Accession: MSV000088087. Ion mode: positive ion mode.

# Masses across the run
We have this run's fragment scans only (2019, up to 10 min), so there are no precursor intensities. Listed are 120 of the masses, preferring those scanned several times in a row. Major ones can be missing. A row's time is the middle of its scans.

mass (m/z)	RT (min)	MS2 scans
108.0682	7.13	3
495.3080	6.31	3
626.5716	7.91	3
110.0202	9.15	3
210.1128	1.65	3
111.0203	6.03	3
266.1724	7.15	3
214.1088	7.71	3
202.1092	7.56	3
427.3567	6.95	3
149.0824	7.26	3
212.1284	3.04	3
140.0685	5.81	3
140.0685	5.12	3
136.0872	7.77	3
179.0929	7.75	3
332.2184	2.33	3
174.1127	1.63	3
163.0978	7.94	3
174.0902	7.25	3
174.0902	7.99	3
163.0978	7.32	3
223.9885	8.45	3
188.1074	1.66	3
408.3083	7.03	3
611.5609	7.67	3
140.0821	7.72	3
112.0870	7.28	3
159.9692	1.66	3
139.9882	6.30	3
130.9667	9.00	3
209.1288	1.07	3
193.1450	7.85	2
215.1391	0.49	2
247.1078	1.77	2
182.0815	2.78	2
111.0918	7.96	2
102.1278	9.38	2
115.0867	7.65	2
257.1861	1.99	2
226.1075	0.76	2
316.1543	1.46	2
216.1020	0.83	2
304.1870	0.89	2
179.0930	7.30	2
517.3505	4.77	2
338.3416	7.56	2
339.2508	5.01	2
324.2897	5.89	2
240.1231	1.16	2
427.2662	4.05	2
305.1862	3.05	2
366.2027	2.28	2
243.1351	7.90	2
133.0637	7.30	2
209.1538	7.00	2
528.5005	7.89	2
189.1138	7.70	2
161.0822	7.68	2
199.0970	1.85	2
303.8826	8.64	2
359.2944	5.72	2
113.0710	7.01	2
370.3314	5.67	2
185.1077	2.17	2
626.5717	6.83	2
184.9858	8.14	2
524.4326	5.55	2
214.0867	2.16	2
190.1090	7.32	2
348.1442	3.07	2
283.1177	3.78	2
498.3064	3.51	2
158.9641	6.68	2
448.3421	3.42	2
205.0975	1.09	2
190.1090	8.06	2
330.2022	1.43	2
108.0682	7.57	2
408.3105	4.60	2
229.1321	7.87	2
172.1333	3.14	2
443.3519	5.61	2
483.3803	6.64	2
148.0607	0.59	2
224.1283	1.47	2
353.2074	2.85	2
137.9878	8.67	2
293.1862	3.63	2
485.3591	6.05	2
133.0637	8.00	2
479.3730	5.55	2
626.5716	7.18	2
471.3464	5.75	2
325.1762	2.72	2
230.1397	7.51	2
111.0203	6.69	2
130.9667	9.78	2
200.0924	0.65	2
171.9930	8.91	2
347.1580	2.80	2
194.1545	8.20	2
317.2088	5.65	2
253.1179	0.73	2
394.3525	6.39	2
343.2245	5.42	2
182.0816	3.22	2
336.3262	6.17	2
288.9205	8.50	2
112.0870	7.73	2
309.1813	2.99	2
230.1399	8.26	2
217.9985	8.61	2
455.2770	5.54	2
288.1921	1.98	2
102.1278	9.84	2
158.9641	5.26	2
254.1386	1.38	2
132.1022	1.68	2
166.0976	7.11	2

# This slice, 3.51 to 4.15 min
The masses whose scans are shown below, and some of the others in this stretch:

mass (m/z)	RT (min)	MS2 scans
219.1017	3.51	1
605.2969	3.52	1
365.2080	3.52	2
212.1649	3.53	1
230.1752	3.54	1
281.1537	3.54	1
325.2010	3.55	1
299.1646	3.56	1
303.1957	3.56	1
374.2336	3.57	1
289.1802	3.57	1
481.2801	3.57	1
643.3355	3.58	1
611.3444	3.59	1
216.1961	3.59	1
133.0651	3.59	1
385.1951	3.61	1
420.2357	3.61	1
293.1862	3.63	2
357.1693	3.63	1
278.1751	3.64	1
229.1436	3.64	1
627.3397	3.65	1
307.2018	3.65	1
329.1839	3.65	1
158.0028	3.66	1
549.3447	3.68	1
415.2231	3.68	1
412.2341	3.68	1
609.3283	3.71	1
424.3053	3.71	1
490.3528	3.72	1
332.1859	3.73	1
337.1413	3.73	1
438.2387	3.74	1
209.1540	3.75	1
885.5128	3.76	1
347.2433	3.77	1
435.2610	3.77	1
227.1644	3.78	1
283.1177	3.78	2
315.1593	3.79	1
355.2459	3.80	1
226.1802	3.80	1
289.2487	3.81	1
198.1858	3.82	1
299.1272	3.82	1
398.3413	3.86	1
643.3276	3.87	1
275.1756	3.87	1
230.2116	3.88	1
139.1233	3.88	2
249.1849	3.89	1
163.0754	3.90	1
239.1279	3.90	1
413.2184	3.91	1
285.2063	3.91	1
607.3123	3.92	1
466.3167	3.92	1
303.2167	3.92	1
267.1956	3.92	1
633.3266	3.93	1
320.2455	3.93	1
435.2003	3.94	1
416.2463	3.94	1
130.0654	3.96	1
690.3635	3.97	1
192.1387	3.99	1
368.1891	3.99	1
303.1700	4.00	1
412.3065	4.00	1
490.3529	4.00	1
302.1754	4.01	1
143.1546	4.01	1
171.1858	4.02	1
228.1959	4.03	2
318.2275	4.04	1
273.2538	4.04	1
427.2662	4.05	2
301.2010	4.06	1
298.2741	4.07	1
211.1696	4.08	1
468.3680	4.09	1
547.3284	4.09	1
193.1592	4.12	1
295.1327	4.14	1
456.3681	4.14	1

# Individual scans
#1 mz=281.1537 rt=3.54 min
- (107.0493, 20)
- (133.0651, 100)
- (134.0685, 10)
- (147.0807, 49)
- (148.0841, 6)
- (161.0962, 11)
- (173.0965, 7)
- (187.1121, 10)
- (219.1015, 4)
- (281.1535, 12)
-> The ion is C19H21O2+.
Peaks:
  281.1535 C19H21O2+ (precursor)
  187.1121 C13H15O+ loss of C6H6O
  173.0965 C12H13O+ loss of C7H8O
  161.0962 C11H13O+ loss of C8H8O
  147.0807 C10H11O+ loss of C9H10O
  133.0651 C9H9O+ loss of C10H12O
  107.0493 C7H7O+ loss of C12H14O

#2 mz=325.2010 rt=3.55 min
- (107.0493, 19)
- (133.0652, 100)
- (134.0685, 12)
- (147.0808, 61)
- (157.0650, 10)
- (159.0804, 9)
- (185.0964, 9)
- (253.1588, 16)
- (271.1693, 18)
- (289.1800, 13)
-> Best ion formula, uncertain: C18H29O5+.
Peaks:
  289.1800 C18H25O3+ loss of 2 H2O
  271.1693 C18H23O2+ loss of 3 H2O
  253.1588 C18H21O+
  159.0804 C11H11O+
  157.0650 C11H9O+
  147.0808 C10H11O+ loss of C8H18O4
  133.0652 C9H9O+ loss of C9H20O4
  107.0493 C7H7O+

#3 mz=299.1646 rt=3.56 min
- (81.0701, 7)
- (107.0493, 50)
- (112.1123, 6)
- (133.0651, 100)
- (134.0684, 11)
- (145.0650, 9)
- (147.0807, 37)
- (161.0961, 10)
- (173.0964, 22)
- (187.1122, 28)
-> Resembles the [M+H-H2O]+ spectrum of Enterodiol (OCC(Cc1cccc(O)c1)C(CO)Cc1cccc(O)c1, m/z 285.1485); the precursor differs by +CH2. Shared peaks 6, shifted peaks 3. Ion formula C19H23O3+. The link is tentative.
Peaks:
  187.1122 C13H15O+ loss of C6H8O2
  173.0964 C12H13O+ loss of C7H10O2
  161.0961 C11H13O+ loss of C8H10O2
  147.0807 C10H11O+ loss of C9H12O2
  145.0650 C10H9O+ loss of C9H14O2
  133.0651 C9H9O+ loss of C10H14O2
  107.0493 C7H7O+ loss of C12H16O2

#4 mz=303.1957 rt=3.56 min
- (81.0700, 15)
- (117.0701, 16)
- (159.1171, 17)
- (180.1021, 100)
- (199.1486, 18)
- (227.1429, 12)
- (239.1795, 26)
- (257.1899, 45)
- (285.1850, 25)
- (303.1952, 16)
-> The ion is C19H27O3+.
Peaks:
  303.1952 C19H27O3+ (precursor)
  285.1850 C19H25O2+ loss of H2O
  257.1899 C18H25O+ loss of CH2O2
  239.1795 C18H23+ loss of CH2O2 + H2O
  227.1429 C16H19O+ loss of C3H8O2
  199.1486 C15H19+ loss of C4H8O3
  159.1171 C12H15+ loss of C7H12O3
  117.0701 C9H9+ loss of C10H18O3
  81.0700 C6H9+

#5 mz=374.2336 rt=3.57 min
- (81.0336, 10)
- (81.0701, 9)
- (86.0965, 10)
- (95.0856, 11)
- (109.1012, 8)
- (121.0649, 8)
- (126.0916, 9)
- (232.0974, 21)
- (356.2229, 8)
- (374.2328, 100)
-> Best ion formula, uncertain: C22H32NO4+.
Peaks:
  374.2328 C22H32NO4+ (precursor)
  356.2229 C22H30NO3+ loss of H2O
  232.0974 C13H14NO3+ loss of C9H18O
  126.0916 C7H12NO+
  121.0649 C8H9O+
  109.1012 C8H13+
  95.0856 C7H11+
  86.0965 C5H12N+
  81.0701 C6H9+
  81.0336 C5H5O+

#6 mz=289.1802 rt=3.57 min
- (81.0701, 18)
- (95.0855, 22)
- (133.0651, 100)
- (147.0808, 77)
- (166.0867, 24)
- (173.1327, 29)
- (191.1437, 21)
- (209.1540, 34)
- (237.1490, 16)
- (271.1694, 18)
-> The ion is C18H25O3+.
Peaks:
  271.1694 C18H23O2+ loss of H2O
  237.1490 C14H21O3+ loss of C4H4
  209.1540 C13H21O2+ loss of C5H4O
  191.1437 C13H19O+ loss of C5H6O2
  173.1327 C13H17+ loss of C5H8O3
  147.0808 C10H11O+ loss of C8H14O2
  133.0651 C9H9O+ loss of C9H16O2
  95.0855 C7H11+ loss of C11H14O3
  81.0701 C6H9+

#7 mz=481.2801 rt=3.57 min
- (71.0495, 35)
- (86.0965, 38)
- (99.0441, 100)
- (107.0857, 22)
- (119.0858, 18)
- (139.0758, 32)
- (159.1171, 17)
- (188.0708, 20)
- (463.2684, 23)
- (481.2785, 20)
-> Small ions: 159.1171 C12H15+, 139.0758 C8H11O2+, 119.0858 C9H11+, 107.0857 C8H11+, 99.0441 C5H7O2+, 86.0965 C5H12N+, 71.0495 C4H7O+. Often a marker: 86.0965 (leucine or isoleucine immonium); isomers are possible.

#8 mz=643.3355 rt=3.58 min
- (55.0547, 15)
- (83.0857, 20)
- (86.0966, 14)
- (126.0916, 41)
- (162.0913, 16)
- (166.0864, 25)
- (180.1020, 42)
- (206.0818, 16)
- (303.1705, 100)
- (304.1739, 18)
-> Best ion formula, uncertain: C33H47N4O9+. This ion alone may not settle the call.
Peaks:
  303.1705 C17H23N2O3+
  206.0818 C11H12NO3+
  180.1020 C10H14NO2+
  166.0864 C9H12NO2+
  162.0913 C10H12NO+
  126.0916 C7H12NO+
  86.0966 C5H12N+
  83.0857 C6H11+
  55.0547 C4H7+

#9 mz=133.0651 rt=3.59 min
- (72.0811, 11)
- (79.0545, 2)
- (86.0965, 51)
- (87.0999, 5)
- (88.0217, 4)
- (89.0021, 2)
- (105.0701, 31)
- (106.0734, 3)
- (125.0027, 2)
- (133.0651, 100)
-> Losses from the precursor: CO to 105.0701. Small ions: 105.0701 C8H9+, 86.0965 C5H12N+, 72.0811 C4H10N+. Often a marker: 86.0965 (leucine or isoleucine immonium); isomers are possible.

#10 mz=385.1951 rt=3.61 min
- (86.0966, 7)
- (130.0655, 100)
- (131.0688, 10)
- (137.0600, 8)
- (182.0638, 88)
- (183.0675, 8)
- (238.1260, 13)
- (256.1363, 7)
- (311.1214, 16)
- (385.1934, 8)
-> Small ions: 137.0600 C8H9O2+, 130.0655 C9H8N+, 86.0966 C5H12N+. Often a marker: 130.0655 (indole methylene); isomers are possible. Ranked ion formulas (unconfirmed): C22H29N2O2S+, score 0.12.

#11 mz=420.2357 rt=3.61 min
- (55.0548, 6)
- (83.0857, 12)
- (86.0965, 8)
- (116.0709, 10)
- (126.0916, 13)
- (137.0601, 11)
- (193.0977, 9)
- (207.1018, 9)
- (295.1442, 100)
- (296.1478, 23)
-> Small ions: 137.0601 C8H9O2+, 126.0916 C7H12NO+, 116.0709 C5H10NO2+, 86.0965 C5H12N+, 83.0857 C6H11+, 55.0548 C4H7+.

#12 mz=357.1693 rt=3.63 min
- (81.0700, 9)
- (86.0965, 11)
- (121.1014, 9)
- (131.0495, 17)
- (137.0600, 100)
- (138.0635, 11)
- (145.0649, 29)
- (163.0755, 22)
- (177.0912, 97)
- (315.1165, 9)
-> Small ions: 137.0600 C8H9O2+, 121.1014 C9H13+, 86.0965 C5H12N+, 81.0700 C6H9+.

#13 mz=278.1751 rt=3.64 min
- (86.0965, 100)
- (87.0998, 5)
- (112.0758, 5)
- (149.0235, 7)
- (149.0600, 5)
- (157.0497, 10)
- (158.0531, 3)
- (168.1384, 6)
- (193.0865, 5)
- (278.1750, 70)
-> [M+H]+ of C16H23NO3, probably O=C(CCCCc1ccc(O)c(O)c1)N1CCCCC1. Likely class: Piperidines.
Peaks:
  278.1750 C16H24NO3+ (precursor)
  193.0865 C11H13O3+ (piece *C(=O)CCCCc1ccc(O)c(O)c1)
  168.1384 C10H18NO+ (piece *CCCCC(=O)N1CCCCC1)
  149.0600 C9H9O2+ loss of C7H15NO
  149.0235 C8H5O3+ loss of C8H19N
  112.0758 C6H10NO+ (piece *C(=O)N1CCCCC1)
  86.0965 C5H12N+ (piece *N1CCCCC1)
Ranked candidates for C16H23NO3 [M+H]+:
  O=C(CCCCc1ccc(O)c(O)c1)N1CCCCC1: 0.77
  none of these: 0.23

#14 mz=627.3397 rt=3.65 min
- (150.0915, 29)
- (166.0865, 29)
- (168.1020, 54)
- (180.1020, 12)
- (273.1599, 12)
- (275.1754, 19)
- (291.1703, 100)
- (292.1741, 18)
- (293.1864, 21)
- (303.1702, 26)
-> Ion C33H47N4O8+, likely [M+H]+ of C33H46N4O8; structure open. Likely class: Tetrapyrroles and derivatives.
Peaks:
  303.1702 C17H23N2O3+
  293.1864 C16H25N2O3+
  291.1703 C16H23N2O3+
  275.1754 C16H23N2O2+
  273.1599 C16H21N2O2+
  180.1020 C10H14NO2+
  168.1020 C9H14NO2+
  166.0865 C9H12NO2+
  150.0915 C9H12NO+

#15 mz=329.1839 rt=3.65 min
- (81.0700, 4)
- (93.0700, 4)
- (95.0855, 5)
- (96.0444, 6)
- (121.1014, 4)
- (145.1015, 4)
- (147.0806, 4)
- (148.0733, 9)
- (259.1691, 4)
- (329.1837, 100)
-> Best ion formula, uncertain: C17H26N2NaO3+. This scan alone may not settle the call.
Peaks:
  329.1837 C17H26N2NaO3+ (precursor)
  259.1691 C17H23O2+ loss of H3N2NaO
  148.0733 C7H11NNaO+ loss of C10H15NO2
  147.0806 C10H11O+ loss of C7H15N2NaO2
  145.1015 C11H13+ loss of C6H13N2NaO3
  121.1014 C9H13+
  96.0444 C5H6NO+
  95.0855 C7H11+
  93.0700 C7H9+
  81.0700 C6H9+

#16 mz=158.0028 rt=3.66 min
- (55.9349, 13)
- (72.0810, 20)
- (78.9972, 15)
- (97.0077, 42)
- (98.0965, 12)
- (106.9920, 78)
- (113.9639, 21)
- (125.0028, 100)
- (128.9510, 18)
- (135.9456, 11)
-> No annotation.

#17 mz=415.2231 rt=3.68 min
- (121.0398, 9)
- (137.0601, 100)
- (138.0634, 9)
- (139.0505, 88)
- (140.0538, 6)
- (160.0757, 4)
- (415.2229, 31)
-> Best ion formula, uncertain: C23H31N2O5+.
Peaks:
  415.2229 C23H31N2O5+ (precursor)
  160.0757 C10H10NO+
  139.0505 C6H7N2O2+
  137.0601 C8H9O2+
  121.0398 C6H5N2O+

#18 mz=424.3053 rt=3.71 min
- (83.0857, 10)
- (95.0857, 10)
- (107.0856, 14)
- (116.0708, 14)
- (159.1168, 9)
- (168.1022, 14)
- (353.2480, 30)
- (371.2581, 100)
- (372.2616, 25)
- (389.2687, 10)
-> Ion C24H42NO5+, likely [M+NH4]+ of C24H38O5; structure open. Likely class: Steroids and steroid derivatives.
Peaks:
  389.2687 C24H37O4+ loss of H2O + NH3
  371.2581 C24H35O3+ loss of 2 H2O + NH3
  353.2480 C24H33O2+
  168.1022 C9H14NO2+
  159.1168 C12H15+
  107.0856 C8H11+
  95.0857 C7H11+
  83.0857 C6H11+
Ranked candidates for C24H38O5 [M+NH4]+:
  3beta,7alpha,12alpha-Trihydroxychol-5-en-24-oic Acid, CC(CCC(=O)O)C1CCC2C3C(O)C=C4CC(O)CCC4(C)C3CC(O)C12C: 0.20
  none of these: 0.80

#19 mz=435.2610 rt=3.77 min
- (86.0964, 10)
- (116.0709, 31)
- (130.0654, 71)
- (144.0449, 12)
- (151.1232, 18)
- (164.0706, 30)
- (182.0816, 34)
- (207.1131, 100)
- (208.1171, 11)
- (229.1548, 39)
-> Best ion formula, uncertain: C22H35N4O5+.
Peaks:
  229.1548 C11H21N2O3+
  207.1131 C11H15N2O2+
  182.0816 C9H12NO3+
  164.0706 C9H10NO2+
  151.1232 C9H15N2+
  144.0449 C9H6NO+
  130.0654 C9H8N+
  116.0709 C5H10NO2+
  86.0964 C5H12N+

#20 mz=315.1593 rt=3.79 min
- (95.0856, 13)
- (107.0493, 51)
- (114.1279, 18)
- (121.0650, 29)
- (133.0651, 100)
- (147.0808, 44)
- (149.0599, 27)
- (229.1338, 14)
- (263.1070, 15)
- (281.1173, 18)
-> Ion C19H23O4+, likely [M+H]+ of C19H22O4; structure open.
Peaks:
  281.1173 C18H17O3+
  263.1070 C18H15O2+
  149.0599 C9H9O2+ loss of C10H14O2
  147.0808 C10H11O+ loss of C9H12O3
  133.0651 C9H9O+ loss of C10H14O3
  121.0650 C8H9O+ loss of C11H14O3
  107.0493 C7H7O+
  95.0856 C7H11+
Ranked candidates for C19H22O4 [M+H]+:
  Platyphyllonol, O=C(CCc1ccc(O)cc1)CC(O)CCc1ccc(O)cc1: 0.20
  none of these: 0.80

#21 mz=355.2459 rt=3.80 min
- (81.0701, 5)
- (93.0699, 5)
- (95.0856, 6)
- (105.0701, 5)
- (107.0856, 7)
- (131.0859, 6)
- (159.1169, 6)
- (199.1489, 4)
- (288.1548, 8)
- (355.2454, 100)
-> Ion C18H36NaO5+, likely [M+Na]+ of C18H36O5; structure open. Likely class: Fatty Acyls. This ion alone may not settle the call.
Peaks:
  355.2454 C18H36NaO5+ (precursor)
  199.1489 C15H19+
  159.1169 C12H15+
  131.0859 C10H11+
  107.0856 C8H11+
  105.0701 C8H9+
  95.0856 C7H11+
  93.0699 C7H9+
  81.0701 C6H9+

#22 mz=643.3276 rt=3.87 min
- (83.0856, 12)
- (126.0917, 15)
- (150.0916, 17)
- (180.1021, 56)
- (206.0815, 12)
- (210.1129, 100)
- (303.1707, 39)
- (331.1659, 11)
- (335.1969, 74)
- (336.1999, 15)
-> Small ions: 150.0916 C9H12NO+, 126.0917 C7H12NO+, 83.0856 C6H11+.

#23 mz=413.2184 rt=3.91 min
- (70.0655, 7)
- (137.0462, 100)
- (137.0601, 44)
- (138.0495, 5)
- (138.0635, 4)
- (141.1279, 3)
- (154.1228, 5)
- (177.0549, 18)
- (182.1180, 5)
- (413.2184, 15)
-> Ion C22H29N4O4+, likely [M+H]+ of C22H28N4O4; structure open.
Peaks:
  413.2184 C22H29N4O4+ (precursor)
  182.1180 C10H16NO2+
  177.0549 C10H9O3+
  154.1228 C9H16NO+
  137.0601 C8H9O2+
  137.0462 C5H5N4O+
  70.0655 C4H8N+

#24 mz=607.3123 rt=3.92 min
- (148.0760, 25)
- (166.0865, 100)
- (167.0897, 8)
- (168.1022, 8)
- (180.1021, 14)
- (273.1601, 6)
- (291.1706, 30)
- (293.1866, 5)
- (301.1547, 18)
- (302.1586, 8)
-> The ion is C33H43N4O7+. Likely class: Tetrapyrroles and derivatives.
Peaks:
  301.1547 C17H21N2O3+
  293.1866 C16H25N2O3+
  291.1706 C16H23N2O3+
  273.1601 C16H21N2O2+
  180.1021 C10H14NO2+
  168.1022 C9H14NO2+
  166.0865 C9H12NO2+
  148.0760 C9H10NO+

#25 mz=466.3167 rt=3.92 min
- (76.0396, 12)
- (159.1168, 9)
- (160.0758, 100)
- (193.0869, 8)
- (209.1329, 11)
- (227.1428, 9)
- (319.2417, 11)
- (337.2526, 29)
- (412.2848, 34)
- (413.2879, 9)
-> [M+H]+ of C26H43NO6: glycocholic acid, CC(CCC(=O)NCC(=O)O)C1CCC2C3C(O)CC4CC(O)CCC4(C)C3CC(O)C12C, or an isomer much like it. Likely class: Steroids and steroid derivatives.
Peaks:
  412.2848 C26H38NO3+ loss of 3 H2O
  337.2526 C24H33O+
  319.2417 C24H31+
  227.1428 C16H19O+
  209.1329 C16H17+
  193.0869 C11H13O3+
  160.0758 C10H10NO+
  159.1168 C12H15+
  76.0396 C2H6NO2+
Ranked candidates for C26H43NO6 [M+H]+:
  glycocholic acid, CC(CCC(=O)NCC(=O)O)C1CCC2C3C(O)CC4CC(O)CCC4(C)C3CC(O)C12C: 0.23
  CC(CCC(=O)NCC(=O)O)C1CCC2C3(O)CCC4CC(O)CCC4(C)C3CC(O)C12C: 0.17
  CC(CCC(=O)NCC(=O)O)C1CCC2C3CC(O)C4(O)CC(O)CCC4(C)C3CCC12C: 0.05
  CC(CCC(=O)NCC(=O)O)C1CCC2C3CC(O)C4CC(O)CCC4(C)C3CC(O)C12C: 0.03
  none of these: 0.52

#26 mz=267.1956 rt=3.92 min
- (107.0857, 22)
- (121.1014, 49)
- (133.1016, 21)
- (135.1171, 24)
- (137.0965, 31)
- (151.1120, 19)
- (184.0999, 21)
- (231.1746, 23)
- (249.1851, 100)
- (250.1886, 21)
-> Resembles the [M+H-2H2O]+ spectrum of FA 18:2;O3 (m/z 293.2111); the precursor differs by -C2H2. (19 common, 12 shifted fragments) Ion formula C16H27O3+. The formula is firmer than the structure.
Peaks:
  249.1851 C16H25O2+ loss of H2O
  231.1746 C16H23O+ loss of 2 H2O
  151.1120 C10H15O+ loss of C6H12O2
  137.0965 C9H13O+ loss of C7H14O2
  135.1171 C10H15+ loss of C6H12O3
  133.1016 C10H13+ loss of C6H14O3
  121.1014 C9H13+ loss of C7H14O3
  107.0857 C8H11+ loss of C8H16O3

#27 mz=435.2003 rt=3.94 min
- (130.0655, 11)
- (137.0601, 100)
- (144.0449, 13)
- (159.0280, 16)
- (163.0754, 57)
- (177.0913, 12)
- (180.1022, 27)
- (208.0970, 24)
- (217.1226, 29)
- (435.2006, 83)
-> Elutes with scan 23, and the two masses fit one molecule, C22H28N4O4, as [M+H]+ there and [M+Na]+ here. That would make the ion C22H28N4NaO4+.
Peaks:
  435.2006 C22H28N4NaO4+ (precursor)
  217.1226 C14H17O2+
  208.0970 C11H14NO3+
  180.1022 C10H14NO2+
  177.0913 C11H13O2+
  163.0754 C10H11O2+
  159.0280 C5H4N4NaO+
  144.0449 C9H6NO+
  137.0601 C8H9O2+
  130.0655 C9H8N+

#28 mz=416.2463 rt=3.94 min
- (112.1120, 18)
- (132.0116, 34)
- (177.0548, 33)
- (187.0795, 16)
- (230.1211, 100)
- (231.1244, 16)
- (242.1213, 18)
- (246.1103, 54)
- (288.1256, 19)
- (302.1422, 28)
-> Small ions: 112.1120 C7H14N+.

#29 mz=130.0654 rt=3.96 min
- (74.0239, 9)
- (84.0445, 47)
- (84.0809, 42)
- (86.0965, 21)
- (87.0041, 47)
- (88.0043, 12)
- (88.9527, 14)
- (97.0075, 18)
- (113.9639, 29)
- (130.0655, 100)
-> Best ion formula, uncertain: C9H8N+. The call may need more than this one scan. Much of the strong signal is not assigned to this ion.

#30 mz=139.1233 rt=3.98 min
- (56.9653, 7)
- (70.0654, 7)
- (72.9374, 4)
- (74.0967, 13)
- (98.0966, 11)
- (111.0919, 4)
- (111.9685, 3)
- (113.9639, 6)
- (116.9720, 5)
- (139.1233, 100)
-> Best ion formula, uncertain: C8H15N2+. The call may need more than this one scan.
Peaks:
  139.1233 C8H15N2+ (precursor)
  111.0919 C6H11N2+ loss of C2H4
  98.0966 C6H12N+ loss of C2H3N
  74.0967 C4H12N+ loss of C4H3N
  70.0654 C4H8N+ loss of C4H7N

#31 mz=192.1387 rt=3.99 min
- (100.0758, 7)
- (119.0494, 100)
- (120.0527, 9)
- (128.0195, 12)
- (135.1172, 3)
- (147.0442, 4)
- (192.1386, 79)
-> The ion is C12H18NO+. Likely class: Benzene and substituted derivatives.
Peaks:
  192.1386 C12H18NO+ (precursor)
  119.0494 C8H7O+ loss of C4H11N
  100.0758 C5H10NO+ loss of C7H8

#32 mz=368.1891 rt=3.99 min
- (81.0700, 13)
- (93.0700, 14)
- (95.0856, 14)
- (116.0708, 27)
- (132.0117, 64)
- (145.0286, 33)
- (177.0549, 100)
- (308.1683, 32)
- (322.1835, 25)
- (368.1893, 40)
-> Ion C19H30NO4S+, likely [M+H]+ of C19H29NO4S; structure open.
Peaks:
  368.1893 C19H30NO4S+ (precursor)
  322.1835 C18H28NO2S+ loss of CH2O2
  308.1683 C17H26NO2S+ loss of C2H4O2
  177.0549 C10H9O3+ loss of C9H21NOS
  145.0286 C9H5O2+
  132.0117 C4H6NO2S+
  116.0708 C5H10NO2+
  95.0856 C7H11+
  93.0700 C7H9+
  81.0700 C6H9+

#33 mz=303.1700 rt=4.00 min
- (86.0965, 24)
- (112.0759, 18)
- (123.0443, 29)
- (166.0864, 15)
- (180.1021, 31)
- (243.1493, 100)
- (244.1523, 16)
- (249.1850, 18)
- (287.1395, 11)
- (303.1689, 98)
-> Losses from the precursor: C2H4O2 to 243.1493. Ranked ion formulas (unconfirmed): C17H23N2O3+, score 0.88. The first would be C17H22N2O3 as [M+H]+. Under C17H23N2O3+: fragment formulas: 287.1395 C16H19N2O3+, 243.1493 C15H19N2O+, 180.1021 C10H14NO2+, 166.0864 C9H12NO2+, 123.0443 C7H7O2+, 112.0759 C6H10NO+, 86.0965 C5H12N+.

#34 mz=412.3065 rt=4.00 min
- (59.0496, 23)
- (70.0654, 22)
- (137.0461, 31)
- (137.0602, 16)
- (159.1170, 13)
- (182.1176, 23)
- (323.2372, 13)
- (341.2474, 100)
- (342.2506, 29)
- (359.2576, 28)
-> Best ion formula, uncertain: C23H42NO5+.
Peaks:
  359.2576 C23H35O3+ loss of 2 H2O + NH3
  341.2474 C23H33O2+
  323.2372 C23H31O+
  182.1176 C10H16NO2+
  159.1170 C12H15+
  137.0602 C8H9O2+
  59.0496 C3H7O+

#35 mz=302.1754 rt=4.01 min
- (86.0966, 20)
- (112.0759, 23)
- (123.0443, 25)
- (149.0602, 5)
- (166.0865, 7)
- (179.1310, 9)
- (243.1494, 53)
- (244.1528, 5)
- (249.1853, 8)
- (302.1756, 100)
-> Ion C18H24NO3+, likely [M+H]+ of C18H23NO3; structure open.
Peaks:
  302.1756 C18H24NO3+ (precursor)
  179.1310 C11H17NO+•
  166.0865 C9H12NO2+ loss of C9H12O
  149.0602 C9H9O2+ loss of C9H15NO
  123.0443 C7H7O2+ loss of C11H17NO
  112.0759 C6H10NO+ loss of C12H14O2
  86.0966 C5H12N+
Ranked candidates for C18H23NO3 [M+H]+:
  O=C(C=CC=CCCc1ccc(O)c(O)c1)N1CCCCC1 (in silico): 0.17
  none of these: 0.83

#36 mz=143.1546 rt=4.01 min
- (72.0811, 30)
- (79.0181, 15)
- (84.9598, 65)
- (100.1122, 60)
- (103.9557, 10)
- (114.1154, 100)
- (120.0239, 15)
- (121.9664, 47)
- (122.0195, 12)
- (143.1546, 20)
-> Ion C8H19N2+, likely [M+H]+ of C8H18N2; structure open.
Peaks:
  143.1546 C8H19N2+ (precursor)
  100.1122 C6H14N+ loss of C2H5N
  72.0811 C4H10N+ loss of C4H9N

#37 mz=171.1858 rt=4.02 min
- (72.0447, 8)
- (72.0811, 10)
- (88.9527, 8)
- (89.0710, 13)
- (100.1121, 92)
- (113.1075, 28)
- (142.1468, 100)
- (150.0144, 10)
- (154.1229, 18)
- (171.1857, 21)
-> Ion C10H23N2+, likely [M+H]+ of C10H22N2; structure open.
Peaks:
  171.1857 C10H23N2+ (precursor)
  113.1075 C6H13N2+ loss of C4H10
  100.1121 C6H14N+ loss of C4H9N
  72.0811 C4H10N+ loss of C6H13N

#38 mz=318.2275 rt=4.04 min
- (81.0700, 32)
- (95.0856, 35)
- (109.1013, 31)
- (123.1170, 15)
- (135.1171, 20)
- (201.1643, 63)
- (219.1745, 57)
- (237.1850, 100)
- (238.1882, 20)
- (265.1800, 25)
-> Ion C16H32NO5+, likely [M+NH4]+ of C16H28O5; structure open.
Peaks:
  265.1800 C16H25O3+ loss of 2 H2O + NH3
  237.1850 C15H25O2+
  219.1745 C15H23O+
  201.1643 C15H21+
  135.1171 C10H15+
  123.1170 C9H15+ loss of C7H17NO5
  109.1013 C8H13+
  95.0856 C7H11+
  81.0700 C6H9+

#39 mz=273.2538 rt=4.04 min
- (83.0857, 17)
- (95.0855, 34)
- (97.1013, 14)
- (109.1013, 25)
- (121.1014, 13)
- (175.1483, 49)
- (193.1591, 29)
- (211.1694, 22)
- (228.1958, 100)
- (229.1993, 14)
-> Losses from the precursor: C2H7N to 228.1958. Small ions: 109.1013 C8H13+, 97.1013 C7H13+, 95.0855 C7H11+, 83.0857 C6H11+. Ranked ion formulas (unconfirmed): C15H33N2O2+, score 0.18.

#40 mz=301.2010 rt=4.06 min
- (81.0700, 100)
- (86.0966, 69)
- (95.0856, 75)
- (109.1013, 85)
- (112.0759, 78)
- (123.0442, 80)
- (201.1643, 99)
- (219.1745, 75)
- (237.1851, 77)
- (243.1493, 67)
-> Appears at about the same time as scan 38, and the two masses fit one molecule, C16H28O5, as [M+NH4]+ there and [M+H]+ here. Without that clue: Losses from the precursor: CH2O2 + H2O to 237.1851. Small ions: 112.0759 C6H10NO+, 109.1013 C8H13+, 95.0856 C7H11+, 86.0966 C5H12N+, 81.0700 C6H9+. Often a marker: 86.0966 (leucine or isoleucine immonium); isomers are possible.

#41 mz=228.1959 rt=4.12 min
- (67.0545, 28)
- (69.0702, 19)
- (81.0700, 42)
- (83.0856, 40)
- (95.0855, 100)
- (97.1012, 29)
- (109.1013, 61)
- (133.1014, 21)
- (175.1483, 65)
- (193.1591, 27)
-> The ion is C13H26NO2+. Likely class: Fatty Acyls.
Peaks:
  193.1591 C13H21O+ loss of H2O + NH3
  175.1483 C13H19+ loss of 2 H2O + NH3
  133.1014 C10H13+
  109.1013 C8H13+ loss of C5H13NO2
  97.1012 C7H13+ loss of C6H13NO2
  95.0855 C7H11+ loss of C6H15NO2
  83.0856 C6H11+ loss of C7H15NO2
  81.0700 C6H9+ loss of C7H17NO2
  69.0702 C5H9+ loss of C8H17NO2
  67.0545 C5H7+ loss of C8H19NO2

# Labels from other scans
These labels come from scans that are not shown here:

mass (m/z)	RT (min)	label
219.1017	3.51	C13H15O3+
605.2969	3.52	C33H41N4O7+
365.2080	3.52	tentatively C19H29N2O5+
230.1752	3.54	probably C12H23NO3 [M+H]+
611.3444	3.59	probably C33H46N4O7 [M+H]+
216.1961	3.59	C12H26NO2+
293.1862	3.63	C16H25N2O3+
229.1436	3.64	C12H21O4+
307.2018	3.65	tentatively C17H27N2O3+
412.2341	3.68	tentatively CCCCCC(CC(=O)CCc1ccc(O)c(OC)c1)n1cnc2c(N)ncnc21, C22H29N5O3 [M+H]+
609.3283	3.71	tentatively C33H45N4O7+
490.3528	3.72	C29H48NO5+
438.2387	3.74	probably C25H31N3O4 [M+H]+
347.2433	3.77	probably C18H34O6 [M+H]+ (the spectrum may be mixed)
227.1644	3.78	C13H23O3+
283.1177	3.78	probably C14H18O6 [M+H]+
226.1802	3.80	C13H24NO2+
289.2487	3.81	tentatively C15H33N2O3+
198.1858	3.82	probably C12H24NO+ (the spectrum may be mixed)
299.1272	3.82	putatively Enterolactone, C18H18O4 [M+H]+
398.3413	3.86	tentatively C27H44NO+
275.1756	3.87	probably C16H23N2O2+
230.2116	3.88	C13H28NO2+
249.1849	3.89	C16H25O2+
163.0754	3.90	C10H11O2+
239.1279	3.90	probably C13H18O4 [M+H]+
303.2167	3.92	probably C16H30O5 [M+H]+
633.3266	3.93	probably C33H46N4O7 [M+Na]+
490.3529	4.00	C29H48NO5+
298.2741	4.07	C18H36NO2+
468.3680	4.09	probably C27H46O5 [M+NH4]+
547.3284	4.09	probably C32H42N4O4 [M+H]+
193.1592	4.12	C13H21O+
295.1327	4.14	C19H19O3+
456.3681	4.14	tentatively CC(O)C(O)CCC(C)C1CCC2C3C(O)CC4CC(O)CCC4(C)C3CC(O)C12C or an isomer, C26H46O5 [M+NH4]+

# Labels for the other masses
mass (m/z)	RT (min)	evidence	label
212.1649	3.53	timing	probably [M+H-H2O]+ of the molecule that gives 230.1752 (C12H23NO3)
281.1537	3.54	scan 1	C19H21O2+
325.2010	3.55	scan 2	tentatively C18H29O5+
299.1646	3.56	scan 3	C19H23O3+
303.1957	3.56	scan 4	C19H27O3+
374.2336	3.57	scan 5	tentatively C22H32NO4+
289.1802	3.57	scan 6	C18H25O3+
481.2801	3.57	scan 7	unlabelled
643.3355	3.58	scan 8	tentatively C33H47N4O9+
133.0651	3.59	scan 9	unlabelled
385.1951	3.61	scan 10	unlabelled
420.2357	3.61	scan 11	unlabelled
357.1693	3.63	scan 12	unlabelled
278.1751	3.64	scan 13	likely O=C(CCCCc1ccc(O)c(O)c1)N1CCCCC1, C16H23NO3 [M+H]+
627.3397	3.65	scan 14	probably C33H46N4O8 [M+H]+
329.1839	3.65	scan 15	tentatively C17H26N2NaO3+
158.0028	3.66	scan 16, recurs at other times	unlabelled (perhaps background, or a peak's tail)
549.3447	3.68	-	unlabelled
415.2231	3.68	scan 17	tentatively C23H31N2O5+
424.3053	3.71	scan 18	probably C24H38O5 [M+NH4]+
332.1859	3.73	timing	probably [M+NH4]+ of the molecule that gives 315.1593 (C19H22O4)
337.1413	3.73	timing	probably [M+Na]+ of the molecule that gives 315.1593 (C19H22O4)
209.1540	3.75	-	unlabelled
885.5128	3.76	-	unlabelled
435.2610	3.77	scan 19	tentatively C22H35N4O5+
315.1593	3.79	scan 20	probably C19H22O4 [M+H]+
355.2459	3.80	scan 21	probably C18H36O5 [M+Na]+
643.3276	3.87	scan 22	unlabelled
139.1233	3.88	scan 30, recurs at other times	tentatively C8H15N2+ (perhaps background, or a peak's tail)
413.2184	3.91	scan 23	probably C22H28N4O4 [M+H]+
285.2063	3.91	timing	probably [M+H-H2O]+ of the molecule that gives 303.2167 (C16H30O5)
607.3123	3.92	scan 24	C33H43N4O7+
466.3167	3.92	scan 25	glycocholic acid or an isomer, C26H43NO6 [M+H]+
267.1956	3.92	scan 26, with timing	probably [M+H-2H2O]+ of the molecule that gives 303.2167 (C16H30O5)
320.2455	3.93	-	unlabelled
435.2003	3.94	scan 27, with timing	probably [M+Na]+ of the molecule that gives 413.2184 (C22H28N4O4)
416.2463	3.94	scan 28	unlabelled
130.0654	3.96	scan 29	tentatively C9H8N+ (the spectrum may be mixed)
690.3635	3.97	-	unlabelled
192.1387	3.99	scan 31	C12H18NO+
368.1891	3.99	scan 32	probably C19H29NO4S [M+H]+
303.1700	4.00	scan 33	unlabelled
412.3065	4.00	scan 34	tentatively C23H42NO5+
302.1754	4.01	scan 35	probably C18H23NO3 [M+H]+
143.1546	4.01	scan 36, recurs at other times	probably C8H18N2 [M+H]+ (perhaps background, or a peak's tail)
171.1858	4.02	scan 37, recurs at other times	probably C10H22N2 [M+H]+ (perhaps background, or a peak's tail)
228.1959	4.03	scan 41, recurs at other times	C13H26NO2+ (perhaps background, or a peak's tail)
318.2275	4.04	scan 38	probably C16H28O5 [M+NH4]+
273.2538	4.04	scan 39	unlabelled
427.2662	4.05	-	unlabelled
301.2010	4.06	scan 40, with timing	probably [M+H]+ of the molecule that gives 318.2275 (C16H28O5)
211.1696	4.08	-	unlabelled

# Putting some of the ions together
- At 3.54 min, 2 masses probably come from one molecule, C12H23NO3: 230.1752 [M+H]+ and 212.1649 [M+H-H2O]+.
- At 3.79 min, 3 masses probably come from one molecule, C19H22O4: 315.1593 [M+H]+, 337.1413 [M+Na]+ and 332.1859 [M+NH4]+.
- At 3.91 min, 2 masses probably come from one molecule, C22H28N4O4: 413.2184 [M+H]+ and 435.2003 [M+Na]+.
- At 3.92 min, 3 masses probably come from one molecule, C16H30O5: 303.2167 [M+H]+, 285.2063 [M+H-H2O]+ and 267.1956 [M+H-2H2O]+.
- At 4.04 min, 2 masses probably come from one molecule, C16H28O5: 318.2275 [M+NH4]+ and 301.2010 [M+H]+.